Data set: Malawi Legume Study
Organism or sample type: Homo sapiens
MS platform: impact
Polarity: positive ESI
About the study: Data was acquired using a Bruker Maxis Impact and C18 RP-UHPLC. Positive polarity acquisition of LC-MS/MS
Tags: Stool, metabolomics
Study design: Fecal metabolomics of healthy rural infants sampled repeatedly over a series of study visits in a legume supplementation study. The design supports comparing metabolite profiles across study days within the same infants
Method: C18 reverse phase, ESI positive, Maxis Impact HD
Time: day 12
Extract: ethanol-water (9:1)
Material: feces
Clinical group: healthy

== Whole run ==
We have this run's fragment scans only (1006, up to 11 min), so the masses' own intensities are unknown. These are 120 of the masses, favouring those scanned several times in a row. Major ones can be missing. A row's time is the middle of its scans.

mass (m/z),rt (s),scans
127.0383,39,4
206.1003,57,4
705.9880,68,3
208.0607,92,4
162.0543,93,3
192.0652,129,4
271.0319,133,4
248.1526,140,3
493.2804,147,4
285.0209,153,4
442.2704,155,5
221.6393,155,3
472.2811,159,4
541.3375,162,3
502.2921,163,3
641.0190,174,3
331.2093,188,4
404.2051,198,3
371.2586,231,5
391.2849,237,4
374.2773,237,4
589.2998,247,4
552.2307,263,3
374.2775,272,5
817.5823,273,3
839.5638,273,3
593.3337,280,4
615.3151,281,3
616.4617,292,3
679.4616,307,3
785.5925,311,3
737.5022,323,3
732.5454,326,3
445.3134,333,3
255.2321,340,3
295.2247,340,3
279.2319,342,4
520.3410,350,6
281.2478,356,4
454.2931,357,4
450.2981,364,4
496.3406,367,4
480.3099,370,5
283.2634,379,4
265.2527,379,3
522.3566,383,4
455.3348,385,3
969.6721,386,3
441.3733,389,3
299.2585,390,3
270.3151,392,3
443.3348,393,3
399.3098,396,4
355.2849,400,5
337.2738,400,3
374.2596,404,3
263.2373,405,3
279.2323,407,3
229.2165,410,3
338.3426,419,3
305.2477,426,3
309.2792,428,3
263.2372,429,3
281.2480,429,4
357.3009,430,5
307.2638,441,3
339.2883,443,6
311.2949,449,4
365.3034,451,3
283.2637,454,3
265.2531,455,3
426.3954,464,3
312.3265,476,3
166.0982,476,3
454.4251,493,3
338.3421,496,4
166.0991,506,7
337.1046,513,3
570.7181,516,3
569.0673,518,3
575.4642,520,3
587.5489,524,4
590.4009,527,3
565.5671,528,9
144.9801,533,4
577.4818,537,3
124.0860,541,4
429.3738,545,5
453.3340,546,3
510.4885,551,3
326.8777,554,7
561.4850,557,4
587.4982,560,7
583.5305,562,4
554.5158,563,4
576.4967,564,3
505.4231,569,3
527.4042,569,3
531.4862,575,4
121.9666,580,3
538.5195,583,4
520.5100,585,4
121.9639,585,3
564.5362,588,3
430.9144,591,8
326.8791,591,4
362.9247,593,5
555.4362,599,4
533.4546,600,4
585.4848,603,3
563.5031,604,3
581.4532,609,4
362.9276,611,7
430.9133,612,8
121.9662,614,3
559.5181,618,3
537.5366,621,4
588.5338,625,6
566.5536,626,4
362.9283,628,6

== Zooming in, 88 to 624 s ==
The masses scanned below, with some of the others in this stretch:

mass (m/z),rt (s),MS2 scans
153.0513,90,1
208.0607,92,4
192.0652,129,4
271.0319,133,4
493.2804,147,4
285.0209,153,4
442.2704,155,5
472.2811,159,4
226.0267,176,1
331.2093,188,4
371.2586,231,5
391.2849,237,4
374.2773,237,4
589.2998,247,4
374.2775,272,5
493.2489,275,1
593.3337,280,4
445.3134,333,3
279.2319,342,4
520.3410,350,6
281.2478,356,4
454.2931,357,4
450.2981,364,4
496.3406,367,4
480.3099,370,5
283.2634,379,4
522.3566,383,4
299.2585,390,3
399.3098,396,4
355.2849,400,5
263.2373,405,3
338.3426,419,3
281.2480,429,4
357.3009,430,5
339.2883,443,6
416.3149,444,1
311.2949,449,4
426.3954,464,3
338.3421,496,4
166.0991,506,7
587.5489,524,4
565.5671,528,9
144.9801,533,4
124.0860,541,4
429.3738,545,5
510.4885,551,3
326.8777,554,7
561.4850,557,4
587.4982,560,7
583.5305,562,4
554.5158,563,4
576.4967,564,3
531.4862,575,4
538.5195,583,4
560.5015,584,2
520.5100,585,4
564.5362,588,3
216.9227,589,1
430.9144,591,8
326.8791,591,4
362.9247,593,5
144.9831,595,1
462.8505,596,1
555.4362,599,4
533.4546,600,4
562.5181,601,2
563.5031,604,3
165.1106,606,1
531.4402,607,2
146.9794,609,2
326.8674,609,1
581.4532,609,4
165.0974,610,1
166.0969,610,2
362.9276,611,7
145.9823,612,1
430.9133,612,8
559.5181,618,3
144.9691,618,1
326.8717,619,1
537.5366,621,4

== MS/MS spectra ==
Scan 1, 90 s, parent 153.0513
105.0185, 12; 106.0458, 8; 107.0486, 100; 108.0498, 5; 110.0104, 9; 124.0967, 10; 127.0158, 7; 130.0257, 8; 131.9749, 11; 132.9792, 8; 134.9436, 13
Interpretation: Fragments with one fitting formula: 105.0185 C3H5O4+. No formula scored well. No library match.

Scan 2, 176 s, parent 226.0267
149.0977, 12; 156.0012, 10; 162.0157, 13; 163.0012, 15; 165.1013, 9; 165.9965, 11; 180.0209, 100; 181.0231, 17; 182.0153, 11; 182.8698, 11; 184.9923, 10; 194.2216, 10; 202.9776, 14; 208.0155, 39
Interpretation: Ion formula probably C10H9ClNO3+.
Peak formulas, by exact mass:
180.0209: C9H7ClNO+ loss of CH2O2
208.0155: C10H7ClNO2+ loss of H2O

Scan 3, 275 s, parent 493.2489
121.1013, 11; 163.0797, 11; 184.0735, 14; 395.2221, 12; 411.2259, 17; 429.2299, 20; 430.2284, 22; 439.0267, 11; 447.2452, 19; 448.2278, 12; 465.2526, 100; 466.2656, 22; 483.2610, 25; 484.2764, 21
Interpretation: Mass differences fit CO to 465.2526, CH3NO to 448.2278. Fragments with one fitting formula: 121.1013 C9H13+. No formula scored well. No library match.

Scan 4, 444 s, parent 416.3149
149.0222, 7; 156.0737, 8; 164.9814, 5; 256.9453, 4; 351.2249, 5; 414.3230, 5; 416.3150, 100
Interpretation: Ion formula probably C24H43NNaO3+. This ion alone may not settle the call.

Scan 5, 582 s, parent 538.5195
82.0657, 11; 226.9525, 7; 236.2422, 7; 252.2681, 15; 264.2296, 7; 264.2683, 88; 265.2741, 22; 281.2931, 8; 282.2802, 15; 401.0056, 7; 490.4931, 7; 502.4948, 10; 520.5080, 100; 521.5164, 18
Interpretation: Fragments are those of a ceramide. Mass fits Cer 18:1;O2/16:0, C34H67NO3, as [M+H]+.
Peak formulas, by exact mass:
82.0657: C5H8N+
252.2681: C17H34N+
264.2683: C18H34N+
520.5080: C34H66NO2+ loss of H2O

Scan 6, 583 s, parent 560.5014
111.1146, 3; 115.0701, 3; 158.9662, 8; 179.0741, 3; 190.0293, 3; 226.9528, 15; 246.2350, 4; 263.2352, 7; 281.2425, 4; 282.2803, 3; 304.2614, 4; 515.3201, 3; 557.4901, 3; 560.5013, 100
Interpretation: Appears at about the same time as scan 5, and the two masses fit one molecule, C34H67NO3, as [M+H]+ there and [M+Na]+ here. From this scan alone: Ion formula probably C36H66NO3+. A better scan would help confirm this.

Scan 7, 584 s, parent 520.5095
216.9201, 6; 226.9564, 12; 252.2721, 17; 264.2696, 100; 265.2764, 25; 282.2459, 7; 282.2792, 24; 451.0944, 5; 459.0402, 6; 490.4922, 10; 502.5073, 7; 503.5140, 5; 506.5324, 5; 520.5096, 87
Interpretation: Appears at about the same time as scan 5, and the two masses fit one molecule, C34H67NO3, as [M+H]+ there and [M+H-H2O]+ here. The ion is then C34H66NO2+.

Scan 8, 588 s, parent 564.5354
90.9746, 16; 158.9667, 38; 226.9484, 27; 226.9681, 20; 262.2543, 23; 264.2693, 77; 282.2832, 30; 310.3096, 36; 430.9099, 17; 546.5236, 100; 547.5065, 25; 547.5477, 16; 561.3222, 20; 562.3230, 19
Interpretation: C36H70NO3+; most likely C36H69NO3 as [M+H]+. No structure assigned.

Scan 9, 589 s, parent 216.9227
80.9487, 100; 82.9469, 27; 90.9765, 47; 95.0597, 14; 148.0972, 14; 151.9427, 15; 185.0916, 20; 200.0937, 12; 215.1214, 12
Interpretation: Reads as salt cluster ion (C2O2ClF3Na3+).

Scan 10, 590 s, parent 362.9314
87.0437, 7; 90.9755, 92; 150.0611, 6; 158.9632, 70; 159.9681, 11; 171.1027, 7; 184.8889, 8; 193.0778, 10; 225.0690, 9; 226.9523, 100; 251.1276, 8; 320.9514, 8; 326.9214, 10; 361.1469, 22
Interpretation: Likely inorganic or metal-containing ion.

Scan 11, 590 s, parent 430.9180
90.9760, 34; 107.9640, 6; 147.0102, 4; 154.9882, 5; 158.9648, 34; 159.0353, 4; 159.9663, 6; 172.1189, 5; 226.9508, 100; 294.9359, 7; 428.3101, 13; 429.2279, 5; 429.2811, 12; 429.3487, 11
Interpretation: Likely inorganic or metal-containing ion.

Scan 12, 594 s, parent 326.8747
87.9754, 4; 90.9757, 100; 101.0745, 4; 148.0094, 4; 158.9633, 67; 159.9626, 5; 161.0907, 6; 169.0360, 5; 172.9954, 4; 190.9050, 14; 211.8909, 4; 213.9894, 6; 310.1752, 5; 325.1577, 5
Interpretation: Likely inorganic or metal-containing ion.

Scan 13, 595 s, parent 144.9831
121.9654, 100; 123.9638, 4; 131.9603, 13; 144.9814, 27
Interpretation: Likely inorganic or metal-containing ion.

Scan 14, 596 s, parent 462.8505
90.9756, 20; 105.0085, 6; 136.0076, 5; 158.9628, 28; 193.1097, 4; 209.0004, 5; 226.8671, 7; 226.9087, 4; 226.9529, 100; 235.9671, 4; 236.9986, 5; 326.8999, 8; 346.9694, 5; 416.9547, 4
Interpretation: Reads as salt cluster ion (C4H8O10Cl2Na6K+). A better scan would help confirm this.

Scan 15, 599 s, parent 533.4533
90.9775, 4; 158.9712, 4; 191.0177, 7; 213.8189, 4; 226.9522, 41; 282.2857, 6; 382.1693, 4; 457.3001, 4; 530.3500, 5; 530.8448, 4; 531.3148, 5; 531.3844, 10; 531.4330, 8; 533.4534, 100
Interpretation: Ion formula C32H62NaO4+; adduct and structure open. This ion alone may not settle the call.

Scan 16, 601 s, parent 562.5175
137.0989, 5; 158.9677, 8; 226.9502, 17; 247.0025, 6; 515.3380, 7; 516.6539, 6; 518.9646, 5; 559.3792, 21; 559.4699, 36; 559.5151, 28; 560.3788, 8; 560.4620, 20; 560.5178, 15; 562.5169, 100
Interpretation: Ion formula probably C36H68NO3+. A better scan would help confirm this.

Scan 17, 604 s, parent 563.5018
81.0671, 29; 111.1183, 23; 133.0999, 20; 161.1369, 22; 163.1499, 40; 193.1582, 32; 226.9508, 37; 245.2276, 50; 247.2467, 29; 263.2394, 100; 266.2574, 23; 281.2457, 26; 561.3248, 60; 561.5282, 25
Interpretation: Ion formula probably C34H68NaO4+.

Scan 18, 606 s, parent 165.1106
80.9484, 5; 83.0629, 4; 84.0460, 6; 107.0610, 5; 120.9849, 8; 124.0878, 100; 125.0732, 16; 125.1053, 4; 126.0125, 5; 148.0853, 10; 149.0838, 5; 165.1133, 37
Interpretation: Ion formula probably C6H14N4Na+. This ion alone may not settle the call.

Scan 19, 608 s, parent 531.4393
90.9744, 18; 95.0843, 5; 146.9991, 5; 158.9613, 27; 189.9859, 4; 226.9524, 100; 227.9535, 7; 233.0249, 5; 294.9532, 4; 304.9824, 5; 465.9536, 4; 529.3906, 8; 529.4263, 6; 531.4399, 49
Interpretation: Ion formula probably C32H60NaO4+. This ion alone may not settle the call. Much of the strong signal is not assigned to this ion.

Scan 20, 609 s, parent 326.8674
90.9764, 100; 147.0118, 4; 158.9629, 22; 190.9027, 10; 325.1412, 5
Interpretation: Likely inorganic or metal-containing ion.

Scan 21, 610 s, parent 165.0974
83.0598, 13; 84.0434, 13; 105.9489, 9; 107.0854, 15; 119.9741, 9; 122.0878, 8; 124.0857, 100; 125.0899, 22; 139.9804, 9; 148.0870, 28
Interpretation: Fragments with one fitting formula: 83.0598 C4H7N2+. No formula scored well. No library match.

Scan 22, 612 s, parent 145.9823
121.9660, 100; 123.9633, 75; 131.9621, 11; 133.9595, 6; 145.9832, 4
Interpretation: Likely inorganic or metal-containing ion.

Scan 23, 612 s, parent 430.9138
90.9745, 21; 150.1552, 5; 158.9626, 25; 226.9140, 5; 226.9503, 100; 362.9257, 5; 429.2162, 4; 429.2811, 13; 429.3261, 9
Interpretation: Likely salt cluster ion.

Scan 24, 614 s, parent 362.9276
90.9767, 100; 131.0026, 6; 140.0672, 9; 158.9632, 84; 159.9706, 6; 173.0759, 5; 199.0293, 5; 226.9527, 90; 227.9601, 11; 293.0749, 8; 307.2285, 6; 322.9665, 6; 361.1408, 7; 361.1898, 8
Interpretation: Likely salt cluster ion.

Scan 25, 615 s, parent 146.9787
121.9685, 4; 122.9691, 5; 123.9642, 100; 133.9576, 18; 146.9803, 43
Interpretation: Likely inorganic or metal-containing ion.

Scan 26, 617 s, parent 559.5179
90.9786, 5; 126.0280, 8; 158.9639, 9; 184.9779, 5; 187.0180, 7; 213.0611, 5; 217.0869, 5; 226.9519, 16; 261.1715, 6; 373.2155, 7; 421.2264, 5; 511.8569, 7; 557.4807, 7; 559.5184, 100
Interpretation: Ion formula probably C34H68N2NaO2+. This ion alone may not settle the call.

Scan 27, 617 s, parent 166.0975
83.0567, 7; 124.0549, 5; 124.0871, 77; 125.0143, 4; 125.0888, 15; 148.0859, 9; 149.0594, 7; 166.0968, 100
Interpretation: C8H12N3O+; most likely C8H11N3O as [M+H]+. No structure assigned. A better scan would help confirm this.
Peak formulas, by exact mass:
124.0871: C6H10N3+ loss of C2H2O
148.0859: C8H10N3+ loss of H2O
166.0968: precursor

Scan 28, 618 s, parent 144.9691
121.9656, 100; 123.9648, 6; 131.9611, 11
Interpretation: Likely inorganic or metal-containing ion.

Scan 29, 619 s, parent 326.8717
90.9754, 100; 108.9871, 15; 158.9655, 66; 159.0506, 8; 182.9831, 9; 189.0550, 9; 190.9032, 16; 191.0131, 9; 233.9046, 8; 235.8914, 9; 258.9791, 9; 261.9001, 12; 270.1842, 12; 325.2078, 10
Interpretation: Likely inorganic or metal-containing ion.

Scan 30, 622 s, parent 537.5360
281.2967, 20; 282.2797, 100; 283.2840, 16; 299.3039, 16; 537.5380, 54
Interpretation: Tentatively N-[2-(hexadecanoylamino)ethyl]hexadecanamide, CCCCCCCCCCCCCCCC(=O)NCCNC(=O)CCCCCCCCCCCCCCC or a related isomer (C34H68N2O2, [M+H]+). Class: Fatty Acyls. A better scan would help confirm this.
Peak formulas, by exact mass:
282.2797: C18H36NO+
537.5380: precursor

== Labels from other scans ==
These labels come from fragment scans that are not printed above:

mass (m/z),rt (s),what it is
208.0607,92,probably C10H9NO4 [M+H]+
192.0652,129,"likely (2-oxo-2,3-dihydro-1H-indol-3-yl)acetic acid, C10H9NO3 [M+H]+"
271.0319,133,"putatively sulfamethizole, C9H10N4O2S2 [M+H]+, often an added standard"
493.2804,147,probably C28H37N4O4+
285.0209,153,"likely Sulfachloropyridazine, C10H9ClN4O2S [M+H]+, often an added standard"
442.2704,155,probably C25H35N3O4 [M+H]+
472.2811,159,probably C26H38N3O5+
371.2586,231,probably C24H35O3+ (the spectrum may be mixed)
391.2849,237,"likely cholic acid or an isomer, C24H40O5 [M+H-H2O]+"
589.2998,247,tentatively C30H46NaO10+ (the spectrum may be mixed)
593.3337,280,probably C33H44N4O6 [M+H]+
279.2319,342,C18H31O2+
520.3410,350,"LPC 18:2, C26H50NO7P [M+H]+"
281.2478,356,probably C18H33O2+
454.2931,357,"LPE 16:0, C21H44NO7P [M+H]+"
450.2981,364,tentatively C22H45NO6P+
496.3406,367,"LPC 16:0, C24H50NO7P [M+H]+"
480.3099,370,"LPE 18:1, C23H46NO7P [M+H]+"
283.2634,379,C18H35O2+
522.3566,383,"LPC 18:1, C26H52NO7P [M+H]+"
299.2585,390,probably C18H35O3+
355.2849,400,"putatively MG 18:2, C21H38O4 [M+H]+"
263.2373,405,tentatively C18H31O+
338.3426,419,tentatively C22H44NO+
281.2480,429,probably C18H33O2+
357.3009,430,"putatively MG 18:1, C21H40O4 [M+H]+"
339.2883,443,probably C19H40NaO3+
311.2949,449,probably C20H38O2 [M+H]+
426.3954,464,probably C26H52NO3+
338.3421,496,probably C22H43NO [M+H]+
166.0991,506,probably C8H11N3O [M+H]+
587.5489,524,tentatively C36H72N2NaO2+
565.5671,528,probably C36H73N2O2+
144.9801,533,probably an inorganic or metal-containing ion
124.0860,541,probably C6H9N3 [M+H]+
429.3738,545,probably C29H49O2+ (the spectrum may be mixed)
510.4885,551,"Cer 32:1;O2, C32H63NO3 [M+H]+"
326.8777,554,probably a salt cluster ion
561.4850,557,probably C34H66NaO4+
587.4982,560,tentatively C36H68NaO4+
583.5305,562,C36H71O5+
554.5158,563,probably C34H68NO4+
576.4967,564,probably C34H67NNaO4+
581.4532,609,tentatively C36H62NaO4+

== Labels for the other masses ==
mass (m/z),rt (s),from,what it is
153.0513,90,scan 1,unknown
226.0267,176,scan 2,tentatively C10H9ClNO3+
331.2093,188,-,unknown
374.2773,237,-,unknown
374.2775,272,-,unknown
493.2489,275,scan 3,unknown
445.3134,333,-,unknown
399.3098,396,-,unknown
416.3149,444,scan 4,tentatively C24H43NNaO3+
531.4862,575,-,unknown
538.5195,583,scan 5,"Cer 18:1;O2/16:0, C34H67NO3 [M+H]+"
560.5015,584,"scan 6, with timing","tentatively C36H66NO3+, though it may just be [M+Na]+ of the molecule that gives 538.5195 (Cer 18:1;O2/16:0)"
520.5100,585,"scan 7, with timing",probably [M+H-H2O]+ of the molecule that gives 538.5195 (Cer 18:1;O2/16:0)
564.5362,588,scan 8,probably C36H69NO3 [M+H]+
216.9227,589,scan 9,probably a salt cluster ion
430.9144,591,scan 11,probably an inorganic or metal-containing ion
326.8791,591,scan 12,probably an inorganic or metal-containing ion
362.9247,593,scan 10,probably an inorganic or metal-containing ion
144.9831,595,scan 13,probably an inorganic or metal-containing ion
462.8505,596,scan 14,probably a salt cluster ion
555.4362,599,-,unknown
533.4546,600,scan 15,probably C32H62NaO4+
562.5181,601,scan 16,tentatively C36H68NO3+
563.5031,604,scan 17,tentatively C34H68NaO4+
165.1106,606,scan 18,tentatively C6H14N4Na+
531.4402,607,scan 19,tentatively C32H60NaO4+ (the spectrum may be mixed)
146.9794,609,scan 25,probably an inorganic or metal-containing ion
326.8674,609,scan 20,probably an inorganic or metal-containing ion
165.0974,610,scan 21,unknown
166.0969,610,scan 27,probably C8H11N3O [M+H]+
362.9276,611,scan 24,probably a salt cluster ion
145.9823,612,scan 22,probably an inorganic or metal-containing ion
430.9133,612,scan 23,probably a salt cluster ion
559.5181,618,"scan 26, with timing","probably [M+Na]+ of the molecule that gives 537.5366 (tentatively N-[2-(hexadecanoylamino)ethyl]hexadecanamide or an isomer), usually a lab contaminant"
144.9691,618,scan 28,probably an inorganic or metal-containing ion
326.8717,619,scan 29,probably an inorganic or metal-containing ion
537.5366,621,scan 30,"tentatively N-[2-(hexadecanoylamino)ethyl]hexadecanamide or an isomer, C34H68N2O2 [M+H]+, usually a lab contaminant"

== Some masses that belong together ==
- At 583 s, 2 masses probably come from one molecule, Cer 18:1;O2/16:0 (C34H67NO3): 538.5195 [M+H]+ and 520.5100 [M+H-H2O]+.
- At 621 s, 2 masses probably come from one molecule, tentatively N-[2-(hexadecanoylamino)ethyl]hexadecanamide or an isomer (C34H68N2O2), usually a lab contaminant: 537.5366 [M+H]+ and 559.5181 [M+Na]+.